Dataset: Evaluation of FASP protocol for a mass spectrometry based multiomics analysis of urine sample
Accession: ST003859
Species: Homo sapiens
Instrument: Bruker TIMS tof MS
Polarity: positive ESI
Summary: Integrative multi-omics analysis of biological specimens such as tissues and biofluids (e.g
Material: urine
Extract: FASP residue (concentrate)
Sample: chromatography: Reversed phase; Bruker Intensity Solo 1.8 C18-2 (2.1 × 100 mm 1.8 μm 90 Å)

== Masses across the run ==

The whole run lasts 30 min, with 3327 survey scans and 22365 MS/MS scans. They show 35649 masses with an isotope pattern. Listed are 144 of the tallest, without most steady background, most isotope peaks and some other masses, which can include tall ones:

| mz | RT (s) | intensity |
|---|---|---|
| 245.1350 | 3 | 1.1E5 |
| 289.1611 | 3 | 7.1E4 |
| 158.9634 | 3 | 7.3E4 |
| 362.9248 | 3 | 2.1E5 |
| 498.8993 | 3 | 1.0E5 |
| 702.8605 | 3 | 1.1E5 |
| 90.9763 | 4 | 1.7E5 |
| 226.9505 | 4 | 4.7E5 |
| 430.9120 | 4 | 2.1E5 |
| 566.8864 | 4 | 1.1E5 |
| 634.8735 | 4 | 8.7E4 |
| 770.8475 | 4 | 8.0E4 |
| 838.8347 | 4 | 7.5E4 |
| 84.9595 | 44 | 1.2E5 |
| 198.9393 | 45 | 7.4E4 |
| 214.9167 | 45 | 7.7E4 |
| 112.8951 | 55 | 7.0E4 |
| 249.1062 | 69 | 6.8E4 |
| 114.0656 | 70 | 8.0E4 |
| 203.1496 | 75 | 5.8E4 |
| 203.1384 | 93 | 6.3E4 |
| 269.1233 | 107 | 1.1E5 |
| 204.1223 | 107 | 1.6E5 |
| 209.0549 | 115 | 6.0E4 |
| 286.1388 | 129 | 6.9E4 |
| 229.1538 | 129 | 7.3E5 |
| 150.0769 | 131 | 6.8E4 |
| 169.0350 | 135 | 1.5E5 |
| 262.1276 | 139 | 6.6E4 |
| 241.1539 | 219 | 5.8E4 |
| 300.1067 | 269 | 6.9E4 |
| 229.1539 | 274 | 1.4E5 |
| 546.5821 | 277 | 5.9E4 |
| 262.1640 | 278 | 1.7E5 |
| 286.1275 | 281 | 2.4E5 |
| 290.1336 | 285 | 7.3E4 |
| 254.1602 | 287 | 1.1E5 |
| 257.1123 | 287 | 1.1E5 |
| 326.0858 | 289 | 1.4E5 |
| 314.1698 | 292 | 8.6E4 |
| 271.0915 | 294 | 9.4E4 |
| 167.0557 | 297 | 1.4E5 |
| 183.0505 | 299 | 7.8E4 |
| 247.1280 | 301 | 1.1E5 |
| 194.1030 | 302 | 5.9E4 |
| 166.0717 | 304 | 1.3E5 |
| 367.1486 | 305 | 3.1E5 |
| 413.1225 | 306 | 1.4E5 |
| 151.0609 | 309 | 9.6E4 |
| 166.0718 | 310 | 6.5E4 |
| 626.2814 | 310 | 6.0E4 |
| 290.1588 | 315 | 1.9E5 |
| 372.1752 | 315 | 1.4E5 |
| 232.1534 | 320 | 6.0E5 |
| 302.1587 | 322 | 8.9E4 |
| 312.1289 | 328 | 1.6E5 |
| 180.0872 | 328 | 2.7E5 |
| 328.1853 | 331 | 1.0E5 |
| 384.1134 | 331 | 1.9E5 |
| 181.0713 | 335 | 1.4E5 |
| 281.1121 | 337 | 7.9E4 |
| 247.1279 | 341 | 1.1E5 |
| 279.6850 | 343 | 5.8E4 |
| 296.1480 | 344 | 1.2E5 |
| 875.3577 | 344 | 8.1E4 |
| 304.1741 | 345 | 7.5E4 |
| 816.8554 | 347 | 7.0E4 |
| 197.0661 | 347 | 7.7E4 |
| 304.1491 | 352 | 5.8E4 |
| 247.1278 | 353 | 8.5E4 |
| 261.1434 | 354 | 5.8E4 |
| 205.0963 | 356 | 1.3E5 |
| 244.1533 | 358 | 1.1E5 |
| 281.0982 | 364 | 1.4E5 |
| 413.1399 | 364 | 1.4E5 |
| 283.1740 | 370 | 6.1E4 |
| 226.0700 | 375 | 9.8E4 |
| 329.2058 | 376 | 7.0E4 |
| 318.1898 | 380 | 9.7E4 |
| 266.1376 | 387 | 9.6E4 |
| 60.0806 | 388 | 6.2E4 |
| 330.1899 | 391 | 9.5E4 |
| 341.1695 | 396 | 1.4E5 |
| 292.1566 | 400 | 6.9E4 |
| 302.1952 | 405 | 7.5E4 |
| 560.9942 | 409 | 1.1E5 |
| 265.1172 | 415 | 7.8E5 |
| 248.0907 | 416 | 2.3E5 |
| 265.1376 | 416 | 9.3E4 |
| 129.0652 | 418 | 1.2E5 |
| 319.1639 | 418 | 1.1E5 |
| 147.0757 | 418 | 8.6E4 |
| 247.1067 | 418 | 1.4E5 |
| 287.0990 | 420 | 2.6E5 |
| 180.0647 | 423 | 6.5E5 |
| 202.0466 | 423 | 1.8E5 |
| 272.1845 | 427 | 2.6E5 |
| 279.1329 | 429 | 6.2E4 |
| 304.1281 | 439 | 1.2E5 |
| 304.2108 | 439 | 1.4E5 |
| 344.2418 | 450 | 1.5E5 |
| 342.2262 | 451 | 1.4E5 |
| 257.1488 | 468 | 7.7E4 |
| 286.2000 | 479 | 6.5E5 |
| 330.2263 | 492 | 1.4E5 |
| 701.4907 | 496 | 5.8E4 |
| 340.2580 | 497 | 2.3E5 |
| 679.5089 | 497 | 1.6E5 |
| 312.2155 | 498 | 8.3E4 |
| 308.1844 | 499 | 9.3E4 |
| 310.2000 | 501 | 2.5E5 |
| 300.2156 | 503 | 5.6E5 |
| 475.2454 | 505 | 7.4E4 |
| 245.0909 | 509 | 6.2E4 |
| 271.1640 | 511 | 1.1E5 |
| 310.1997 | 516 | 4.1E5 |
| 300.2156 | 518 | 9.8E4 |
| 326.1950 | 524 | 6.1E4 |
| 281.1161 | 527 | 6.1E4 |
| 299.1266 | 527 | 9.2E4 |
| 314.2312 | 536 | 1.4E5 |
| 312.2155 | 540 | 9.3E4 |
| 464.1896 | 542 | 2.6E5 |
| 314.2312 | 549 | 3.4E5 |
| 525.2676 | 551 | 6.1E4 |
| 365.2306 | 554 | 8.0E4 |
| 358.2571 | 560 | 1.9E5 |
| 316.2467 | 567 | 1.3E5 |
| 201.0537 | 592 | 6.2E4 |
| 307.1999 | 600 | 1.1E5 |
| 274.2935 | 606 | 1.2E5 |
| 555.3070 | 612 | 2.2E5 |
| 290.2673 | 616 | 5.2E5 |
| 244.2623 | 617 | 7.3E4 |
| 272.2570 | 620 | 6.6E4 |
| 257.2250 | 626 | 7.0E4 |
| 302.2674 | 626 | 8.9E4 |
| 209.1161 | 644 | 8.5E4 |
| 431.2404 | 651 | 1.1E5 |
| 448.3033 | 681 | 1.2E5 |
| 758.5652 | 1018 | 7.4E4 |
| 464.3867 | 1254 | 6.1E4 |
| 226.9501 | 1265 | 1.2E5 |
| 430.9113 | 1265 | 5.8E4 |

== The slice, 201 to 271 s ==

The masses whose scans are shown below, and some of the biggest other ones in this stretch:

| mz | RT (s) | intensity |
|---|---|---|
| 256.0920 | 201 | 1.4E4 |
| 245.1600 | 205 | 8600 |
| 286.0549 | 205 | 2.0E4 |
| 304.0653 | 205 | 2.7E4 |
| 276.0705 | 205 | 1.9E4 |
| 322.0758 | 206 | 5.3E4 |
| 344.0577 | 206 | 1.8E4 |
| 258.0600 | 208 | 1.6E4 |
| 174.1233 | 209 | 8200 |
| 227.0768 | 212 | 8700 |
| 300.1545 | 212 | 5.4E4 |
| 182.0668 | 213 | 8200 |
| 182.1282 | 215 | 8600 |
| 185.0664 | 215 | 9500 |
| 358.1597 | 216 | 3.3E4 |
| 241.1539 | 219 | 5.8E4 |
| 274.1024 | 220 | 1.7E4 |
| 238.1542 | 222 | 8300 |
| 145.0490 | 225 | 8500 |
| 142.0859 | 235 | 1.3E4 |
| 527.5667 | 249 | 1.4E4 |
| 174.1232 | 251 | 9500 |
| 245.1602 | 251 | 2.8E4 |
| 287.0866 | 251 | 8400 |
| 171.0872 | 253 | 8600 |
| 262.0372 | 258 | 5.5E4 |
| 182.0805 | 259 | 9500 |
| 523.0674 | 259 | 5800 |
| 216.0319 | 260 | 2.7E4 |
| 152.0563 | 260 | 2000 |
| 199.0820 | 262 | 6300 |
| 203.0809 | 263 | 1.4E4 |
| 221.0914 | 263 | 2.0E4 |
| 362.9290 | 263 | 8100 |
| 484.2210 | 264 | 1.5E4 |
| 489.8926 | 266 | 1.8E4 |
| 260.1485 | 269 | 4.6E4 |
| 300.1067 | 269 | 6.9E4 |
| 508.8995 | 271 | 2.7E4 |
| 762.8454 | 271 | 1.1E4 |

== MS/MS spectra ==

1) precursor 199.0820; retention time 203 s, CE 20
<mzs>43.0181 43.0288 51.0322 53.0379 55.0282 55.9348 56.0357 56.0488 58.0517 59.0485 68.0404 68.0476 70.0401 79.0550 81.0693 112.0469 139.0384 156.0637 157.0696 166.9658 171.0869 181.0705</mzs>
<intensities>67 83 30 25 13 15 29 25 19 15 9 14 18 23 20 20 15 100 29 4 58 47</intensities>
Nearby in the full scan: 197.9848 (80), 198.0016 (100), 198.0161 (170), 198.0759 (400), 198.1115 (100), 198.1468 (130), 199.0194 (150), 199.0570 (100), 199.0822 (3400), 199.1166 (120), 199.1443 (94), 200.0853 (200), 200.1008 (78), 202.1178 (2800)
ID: C7H11N4O3+; most likely C7H10N4O3 as [M+H]+. No structure assigned. This scan alone may not settle the call. Confidence 0.76.
Assigned peaks:
- 43.0181 = C2H3O+
- 53.0379 = C4H5+
- 55.0282 = C2H3N2+
- 56.0488 = C3H6N+
- 59.0485 = C3H7O+
- 156.0637 = C5H8N4O2+•
- 171.0869 = C6H11N4O2+ (loss of CO)
- 181.0705 = C7H9N4O2+ (loss of H2O)

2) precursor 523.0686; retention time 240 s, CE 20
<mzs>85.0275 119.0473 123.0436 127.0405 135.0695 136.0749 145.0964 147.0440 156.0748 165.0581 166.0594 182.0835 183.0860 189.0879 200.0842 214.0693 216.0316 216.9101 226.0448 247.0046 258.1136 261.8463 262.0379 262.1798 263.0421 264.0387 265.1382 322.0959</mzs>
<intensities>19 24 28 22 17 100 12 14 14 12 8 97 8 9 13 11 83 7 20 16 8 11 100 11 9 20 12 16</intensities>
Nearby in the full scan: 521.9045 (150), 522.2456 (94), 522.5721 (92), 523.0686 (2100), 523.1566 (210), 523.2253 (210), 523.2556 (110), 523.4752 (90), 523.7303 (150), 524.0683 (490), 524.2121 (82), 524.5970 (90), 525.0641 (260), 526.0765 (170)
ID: Composition C18H23N2O12S2+; not identified further. This scan alone may not settle the call. Confidence 0.95.
Assigned peaks:
- 85.0275 = C4H5O2+
- 123.0436 = C7H7O2+
- 127.0405 = C9H5N+•
- 136.0749 = C8H10NO+
- 145.0964 = C6H13N2O2+
- 147.0440 = C9H7O2+
- 165.0581 = C6H13O3S+
- 182.0835 = C6H16NO3S+
- 214.0693 = C9H12NO5+
- 216.0316 = C8H10NO4S+
- 216.9101 = C2HO8S2+
- 226.0448 = C14H10OS+•
- 262.0379 = C9H12NO6S+

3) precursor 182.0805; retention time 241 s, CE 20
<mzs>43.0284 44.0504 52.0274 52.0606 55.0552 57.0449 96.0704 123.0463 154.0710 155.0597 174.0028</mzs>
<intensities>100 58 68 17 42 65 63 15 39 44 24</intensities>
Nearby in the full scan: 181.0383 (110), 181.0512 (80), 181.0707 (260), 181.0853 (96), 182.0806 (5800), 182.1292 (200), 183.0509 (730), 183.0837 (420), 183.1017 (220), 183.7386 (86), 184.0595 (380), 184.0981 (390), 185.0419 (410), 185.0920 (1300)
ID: Ion formula probably C9H12NO3+. This scan alone may not settle the call. Some main peaks are unassigned, so the spectrum may be mixed.

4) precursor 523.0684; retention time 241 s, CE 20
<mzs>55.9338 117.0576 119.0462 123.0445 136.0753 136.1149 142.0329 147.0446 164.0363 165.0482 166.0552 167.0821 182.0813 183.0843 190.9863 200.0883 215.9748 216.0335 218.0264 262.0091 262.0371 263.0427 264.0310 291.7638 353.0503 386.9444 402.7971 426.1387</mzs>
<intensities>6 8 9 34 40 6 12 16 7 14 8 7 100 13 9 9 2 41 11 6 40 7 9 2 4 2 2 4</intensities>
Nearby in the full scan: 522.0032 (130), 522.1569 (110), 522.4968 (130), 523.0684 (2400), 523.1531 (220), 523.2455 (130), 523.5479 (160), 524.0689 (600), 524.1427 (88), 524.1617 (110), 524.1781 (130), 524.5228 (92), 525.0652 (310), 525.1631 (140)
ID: Composition C18H23N2O12S2+; not identified further. This scan alone may not settle the call. Confidence 0.94.
Assigned peaks:
- 123.0445 = C7H7O2+
- 136.0753 = C8H10NO+
- 165.0482 = C8H9N2S+
- 182.0813 = C9H12NO3+
- 216.0335 = C4H10NO9+
- 218.0264 = C11H8NO2S+
- 262.0371 = C9H12NO6S+
- 264.0310 = C12H10NO4S+

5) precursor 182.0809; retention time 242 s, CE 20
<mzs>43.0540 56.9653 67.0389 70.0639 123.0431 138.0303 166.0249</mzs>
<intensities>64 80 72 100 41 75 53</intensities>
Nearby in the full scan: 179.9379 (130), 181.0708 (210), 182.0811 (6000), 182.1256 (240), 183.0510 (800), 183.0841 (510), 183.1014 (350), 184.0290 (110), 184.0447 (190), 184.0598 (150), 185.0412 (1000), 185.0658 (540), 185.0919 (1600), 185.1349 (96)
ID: Ion formula probably C9H12NO3+. This scan alone may not settle the call. Confidence 0.86.
Assigned peaks:
- 43.0540 = C3H7+
- 70.0639 = C4H8N+
- 123.0431 = C7H7O2+ (loss of C2H5NO)
- 138.0303 = C7H6O3+•
Candidates for C9H11NO3 [M+H]+, with the chance of each:
- Tyrosine, NC(Cc1ccc(O)cc1)C(=O)O: 0.28
- not listed: 0.72

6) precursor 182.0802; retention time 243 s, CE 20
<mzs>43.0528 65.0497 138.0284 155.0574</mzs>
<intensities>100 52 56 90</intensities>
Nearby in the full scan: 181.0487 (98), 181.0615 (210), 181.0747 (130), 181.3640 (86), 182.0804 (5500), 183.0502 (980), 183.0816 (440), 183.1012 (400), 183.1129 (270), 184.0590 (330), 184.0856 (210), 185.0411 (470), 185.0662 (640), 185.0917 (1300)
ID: Ion formula probably C9H12NO3+.

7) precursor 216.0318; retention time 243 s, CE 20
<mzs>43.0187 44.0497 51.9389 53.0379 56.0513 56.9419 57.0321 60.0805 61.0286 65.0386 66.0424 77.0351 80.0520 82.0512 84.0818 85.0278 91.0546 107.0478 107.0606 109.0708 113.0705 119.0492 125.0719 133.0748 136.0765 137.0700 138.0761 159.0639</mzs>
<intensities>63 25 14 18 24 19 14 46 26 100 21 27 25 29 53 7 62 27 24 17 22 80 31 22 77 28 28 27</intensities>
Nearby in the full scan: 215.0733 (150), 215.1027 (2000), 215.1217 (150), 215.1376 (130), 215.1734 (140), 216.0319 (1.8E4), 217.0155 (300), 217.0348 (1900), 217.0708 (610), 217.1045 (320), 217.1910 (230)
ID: Ion formula probably C8H10NO4S+.

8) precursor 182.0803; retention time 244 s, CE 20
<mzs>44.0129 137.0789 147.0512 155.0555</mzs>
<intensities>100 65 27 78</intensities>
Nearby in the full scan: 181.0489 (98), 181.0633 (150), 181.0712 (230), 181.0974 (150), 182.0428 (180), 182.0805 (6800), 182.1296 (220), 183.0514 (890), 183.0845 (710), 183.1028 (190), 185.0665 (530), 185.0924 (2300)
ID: Composition C9H12NO3+; not identified further. Some main peaks are unassigned, so the spectrum may be mixed.

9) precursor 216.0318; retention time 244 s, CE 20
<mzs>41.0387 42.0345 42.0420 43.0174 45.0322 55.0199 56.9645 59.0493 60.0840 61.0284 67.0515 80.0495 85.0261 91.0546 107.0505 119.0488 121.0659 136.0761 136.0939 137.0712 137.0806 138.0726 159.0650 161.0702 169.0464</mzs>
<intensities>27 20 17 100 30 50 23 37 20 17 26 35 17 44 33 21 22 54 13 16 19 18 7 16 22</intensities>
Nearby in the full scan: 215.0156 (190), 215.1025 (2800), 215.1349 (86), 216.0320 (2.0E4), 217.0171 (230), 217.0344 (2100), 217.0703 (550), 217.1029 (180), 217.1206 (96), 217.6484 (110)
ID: Mass differences fit SO3 to 136.0761. Small ions: 80.0495 C5H6N+, 61.0284 C2H5O2+, 59.0493 C3H7O+, 43.0174 C2H3O+, 41.0387 C3H5+.

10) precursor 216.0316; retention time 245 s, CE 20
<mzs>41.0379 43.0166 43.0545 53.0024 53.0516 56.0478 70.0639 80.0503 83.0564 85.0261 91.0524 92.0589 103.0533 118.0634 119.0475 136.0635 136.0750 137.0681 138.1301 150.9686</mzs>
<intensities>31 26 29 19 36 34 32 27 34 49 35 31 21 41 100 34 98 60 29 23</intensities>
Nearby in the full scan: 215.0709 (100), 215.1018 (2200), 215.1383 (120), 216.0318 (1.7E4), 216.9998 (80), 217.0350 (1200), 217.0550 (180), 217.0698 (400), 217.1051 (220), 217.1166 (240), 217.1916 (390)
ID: Mass differences fit SO3 to 136.0750. Small ions: 136.0750 C8H10NO+, 43.0545 C3H7+, 41.0379 C3H5+.

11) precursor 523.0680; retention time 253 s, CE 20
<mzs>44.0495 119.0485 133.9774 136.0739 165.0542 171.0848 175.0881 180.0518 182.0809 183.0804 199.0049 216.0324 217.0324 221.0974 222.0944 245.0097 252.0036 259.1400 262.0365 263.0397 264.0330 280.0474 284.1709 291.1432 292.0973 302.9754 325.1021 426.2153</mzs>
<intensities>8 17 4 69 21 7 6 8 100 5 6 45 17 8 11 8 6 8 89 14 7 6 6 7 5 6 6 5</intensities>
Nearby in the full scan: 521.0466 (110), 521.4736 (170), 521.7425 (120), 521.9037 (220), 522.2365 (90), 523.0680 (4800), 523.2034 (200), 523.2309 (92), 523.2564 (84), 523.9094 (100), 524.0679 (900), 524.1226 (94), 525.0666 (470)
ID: Composition C18H23N2O12S2+; not identified further. Confidence 0.99. Likely class: Carboxylic acids and derivatives.
Assigned peaks:
- 44.0495 = C2H6N+
- 119.0485 = C8H7O+
- 165.0542 = C9H9O3+
- 182.0809 = C9H12NO3+
- 183.0804 = C13H11O+
- 199.0049 = C8H7O4S+
- 216.0324 = C8H10NO4S+
- 222.0944 = C12H16NOS+
- 262.0365 = C9H12NO6S+
- 264.0330 = C8H10NO9+
- 280.0474 = C9H14NO7S+
- 302.9754 = C5H7N2O11S+

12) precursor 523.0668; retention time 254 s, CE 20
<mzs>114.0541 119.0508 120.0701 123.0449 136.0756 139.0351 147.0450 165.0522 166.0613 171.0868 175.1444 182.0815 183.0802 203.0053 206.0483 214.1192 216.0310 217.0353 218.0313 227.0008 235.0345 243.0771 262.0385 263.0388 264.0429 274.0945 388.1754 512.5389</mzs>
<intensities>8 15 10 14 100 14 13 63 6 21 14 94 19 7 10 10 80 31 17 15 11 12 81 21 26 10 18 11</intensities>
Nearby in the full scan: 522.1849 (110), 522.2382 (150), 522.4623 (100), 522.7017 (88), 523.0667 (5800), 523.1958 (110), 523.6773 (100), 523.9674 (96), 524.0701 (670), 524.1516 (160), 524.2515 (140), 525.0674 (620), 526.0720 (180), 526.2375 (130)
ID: Composition C18H23N2O12S2+; not identified further. Confidence 0.99. Likely class: Carboxylic acids and derivatives.
Assigned peaks:
- 114.0541 = C5H8NO2+
- 136.0756 = C8H10NO+
- 183.0802 = C13H11O+
- 206.0483 = C7H12NO4S+
- 227.0008 = C9H7O5S+
- 262.0385 = C5H12NO11+

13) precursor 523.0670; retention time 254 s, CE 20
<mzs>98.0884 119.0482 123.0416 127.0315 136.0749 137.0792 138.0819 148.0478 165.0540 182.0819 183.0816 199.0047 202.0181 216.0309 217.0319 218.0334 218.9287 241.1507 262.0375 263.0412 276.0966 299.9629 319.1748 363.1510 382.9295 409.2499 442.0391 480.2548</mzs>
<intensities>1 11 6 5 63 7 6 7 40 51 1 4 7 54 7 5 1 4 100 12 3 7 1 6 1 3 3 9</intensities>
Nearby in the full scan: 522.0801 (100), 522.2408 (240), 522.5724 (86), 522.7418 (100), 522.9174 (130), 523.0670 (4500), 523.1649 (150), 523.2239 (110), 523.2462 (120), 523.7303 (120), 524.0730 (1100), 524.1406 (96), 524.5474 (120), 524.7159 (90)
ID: Composition C18H23N2O12S2+; not identified further. Confidence 0.99. Likely class: Carboxylic acids and derivatives.
Assigned peaks:
- 119.0482 = C8H7O+
- 127.0315 = C5H7N2S+
- 136.0749 = C8H10NO+
- 165.0540 = C9H9O3+
- 202.0181 = C3H8NO9+
- 262.0375 = C9H12NO6S+
- 299.9629 = C10H6NO6S2+

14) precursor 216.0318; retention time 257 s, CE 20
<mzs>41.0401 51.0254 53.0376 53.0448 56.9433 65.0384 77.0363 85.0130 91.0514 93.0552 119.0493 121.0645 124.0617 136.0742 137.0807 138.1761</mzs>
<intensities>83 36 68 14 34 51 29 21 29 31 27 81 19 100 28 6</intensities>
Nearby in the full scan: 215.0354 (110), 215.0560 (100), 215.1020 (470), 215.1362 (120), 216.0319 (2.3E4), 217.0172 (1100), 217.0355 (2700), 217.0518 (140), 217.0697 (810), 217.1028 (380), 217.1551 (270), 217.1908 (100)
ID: Mass differences fit SO3 to 136.0742. Small ions: 121.0645 C8H9O+, 65.0384 C5H5+.

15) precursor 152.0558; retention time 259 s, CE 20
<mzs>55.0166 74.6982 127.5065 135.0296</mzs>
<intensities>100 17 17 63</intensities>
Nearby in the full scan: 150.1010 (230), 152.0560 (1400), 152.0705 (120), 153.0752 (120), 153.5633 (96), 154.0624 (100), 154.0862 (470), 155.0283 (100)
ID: Ion formula probably C5H6N5O+. This scan alone may not settle the call. Confidence 0.82.
Assigned peaks:
- 135.0296 = C5H3N4O+ (loss of NH3)

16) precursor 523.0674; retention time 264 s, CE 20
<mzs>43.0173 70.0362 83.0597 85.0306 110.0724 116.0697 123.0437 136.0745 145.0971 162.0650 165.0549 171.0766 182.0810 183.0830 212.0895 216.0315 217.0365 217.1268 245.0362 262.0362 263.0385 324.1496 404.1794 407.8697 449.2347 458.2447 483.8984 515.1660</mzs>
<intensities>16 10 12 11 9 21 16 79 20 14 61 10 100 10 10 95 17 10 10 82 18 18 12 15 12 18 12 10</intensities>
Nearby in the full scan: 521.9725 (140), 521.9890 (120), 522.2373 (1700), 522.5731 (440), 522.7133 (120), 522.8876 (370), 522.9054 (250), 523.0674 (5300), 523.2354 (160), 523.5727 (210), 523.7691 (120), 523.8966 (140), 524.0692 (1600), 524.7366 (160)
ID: Composition C18H23N2O12S2+; not identified further. This scan alone may not settle the call. Confidence 0.96.
Assigned peaks:
- 43.0173 = C2H3O+
- 83.0597 = C4H7N2+
- 116.0697 = C5H10NO2+
- 123.0437 = C7H7O2+
- 136.0745 = C8H10NO+
- 145.0971 = C6H13N2O2+
- 165.0549 = C9H9O3+
- 171.0766 = C7H11N2O3+
- 182.0810 = C9H12NO3+
- 216.0315 = C8H10NO4S+
- 245.0362 = C12H9N2O2S+

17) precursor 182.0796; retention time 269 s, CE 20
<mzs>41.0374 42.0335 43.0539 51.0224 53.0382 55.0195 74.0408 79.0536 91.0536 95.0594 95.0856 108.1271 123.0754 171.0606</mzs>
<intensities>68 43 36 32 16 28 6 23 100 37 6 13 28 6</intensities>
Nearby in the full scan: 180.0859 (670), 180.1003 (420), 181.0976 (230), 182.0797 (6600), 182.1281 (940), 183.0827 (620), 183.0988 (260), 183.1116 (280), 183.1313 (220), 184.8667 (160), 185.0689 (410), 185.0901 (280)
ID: Composition C9H12NO3+; not identified further. This scan alone may not settle the call. Confidence 0.93.
Assigned peaks:
- 42.0335 = C2H4N+
- 43.0539 = C3H7+
- 51.0224 = C4H3+
- 53.0382 = C4H5+
- 79.0536 = C6H7+
- 91.0536 = C7H7+ (loss of C2H5NO3)
- 95.0856 = C7H11+ (loss of C2HNO3)
Candidates for C9H11NO3 [M+H]+, with the chance of each:
- Tyrosine, NC(Cc1ccc(O)cc1)C(=O)O: 0.21
- not listed: 0.79

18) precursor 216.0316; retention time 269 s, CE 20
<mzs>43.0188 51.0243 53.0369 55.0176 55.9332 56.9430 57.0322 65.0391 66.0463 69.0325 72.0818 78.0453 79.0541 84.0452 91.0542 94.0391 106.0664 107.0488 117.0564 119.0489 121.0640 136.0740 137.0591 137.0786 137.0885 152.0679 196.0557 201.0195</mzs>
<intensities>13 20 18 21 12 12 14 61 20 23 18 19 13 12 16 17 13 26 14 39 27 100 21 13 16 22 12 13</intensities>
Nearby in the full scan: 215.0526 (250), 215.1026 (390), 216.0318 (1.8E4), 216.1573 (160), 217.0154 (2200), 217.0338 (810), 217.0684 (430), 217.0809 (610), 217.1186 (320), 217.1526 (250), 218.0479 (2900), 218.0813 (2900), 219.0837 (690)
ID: Small ions: 121.0640 C8H9O+, 107.0488 C7H7O+, 91.0542 C7H7+, 79.0541 C6H7+, 55.0176 C3H3O+.

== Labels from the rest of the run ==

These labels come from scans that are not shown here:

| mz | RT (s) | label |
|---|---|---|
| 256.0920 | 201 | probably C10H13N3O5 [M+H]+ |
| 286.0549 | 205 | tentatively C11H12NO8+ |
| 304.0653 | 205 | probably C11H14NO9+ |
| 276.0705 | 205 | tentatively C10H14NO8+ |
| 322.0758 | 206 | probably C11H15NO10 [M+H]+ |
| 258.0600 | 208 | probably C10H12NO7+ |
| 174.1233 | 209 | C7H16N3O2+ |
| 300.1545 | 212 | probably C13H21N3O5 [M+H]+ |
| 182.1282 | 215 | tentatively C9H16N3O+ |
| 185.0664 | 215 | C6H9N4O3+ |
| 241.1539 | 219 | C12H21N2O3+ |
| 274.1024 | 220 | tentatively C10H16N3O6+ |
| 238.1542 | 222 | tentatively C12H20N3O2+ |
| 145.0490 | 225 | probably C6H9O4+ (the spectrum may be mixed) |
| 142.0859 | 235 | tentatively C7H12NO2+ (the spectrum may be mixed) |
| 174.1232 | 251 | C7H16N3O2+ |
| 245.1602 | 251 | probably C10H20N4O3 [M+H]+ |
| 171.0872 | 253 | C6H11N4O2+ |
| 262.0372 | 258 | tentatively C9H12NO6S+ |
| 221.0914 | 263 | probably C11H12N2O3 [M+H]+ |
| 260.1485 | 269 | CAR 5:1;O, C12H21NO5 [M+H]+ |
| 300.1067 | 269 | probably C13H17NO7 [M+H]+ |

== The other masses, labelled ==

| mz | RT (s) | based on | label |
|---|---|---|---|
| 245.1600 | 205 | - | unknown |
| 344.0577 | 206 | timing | probably [M+Na]+ of the molecule that gives 322.0758 (C11H15NO10) |
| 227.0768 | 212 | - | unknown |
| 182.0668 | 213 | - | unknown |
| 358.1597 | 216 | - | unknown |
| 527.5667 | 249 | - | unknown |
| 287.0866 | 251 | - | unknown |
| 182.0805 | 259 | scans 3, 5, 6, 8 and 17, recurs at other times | tentatively C9H12NO3+ (the spectrum may be mixed) (perhaps background, or a peak's tail) |
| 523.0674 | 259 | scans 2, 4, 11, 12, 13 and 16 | probably C18H23N2O12S2+ |
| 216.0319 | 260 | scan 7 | tentatively C8H10NO4S+ |
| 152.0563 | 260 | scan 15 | tentatively C5H6N5O+ |
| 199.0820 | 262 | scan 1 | probably C7H10N4O3 [M+H]+ |
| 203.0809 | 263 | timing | probably [M+H-H2O]+ of the molecule that gives 221.0914 (C11H12N2O3) |
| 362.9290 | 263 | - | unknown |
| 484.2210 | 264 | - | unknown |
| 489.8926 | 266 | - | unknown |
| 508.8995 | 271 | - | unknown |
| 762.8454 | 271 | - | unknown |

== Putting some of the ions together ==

- At 206 s, 2 masses probably come from one molecule, C11H15NO10: 322.0758 [M+H]+ and 344.0577 [M+Na]+.
- At 263 s, 2 masses probably come from one molecule, C11H12N2O3: 221.0914 [M+H]+ and 203.0809 [M+H-H2O]+.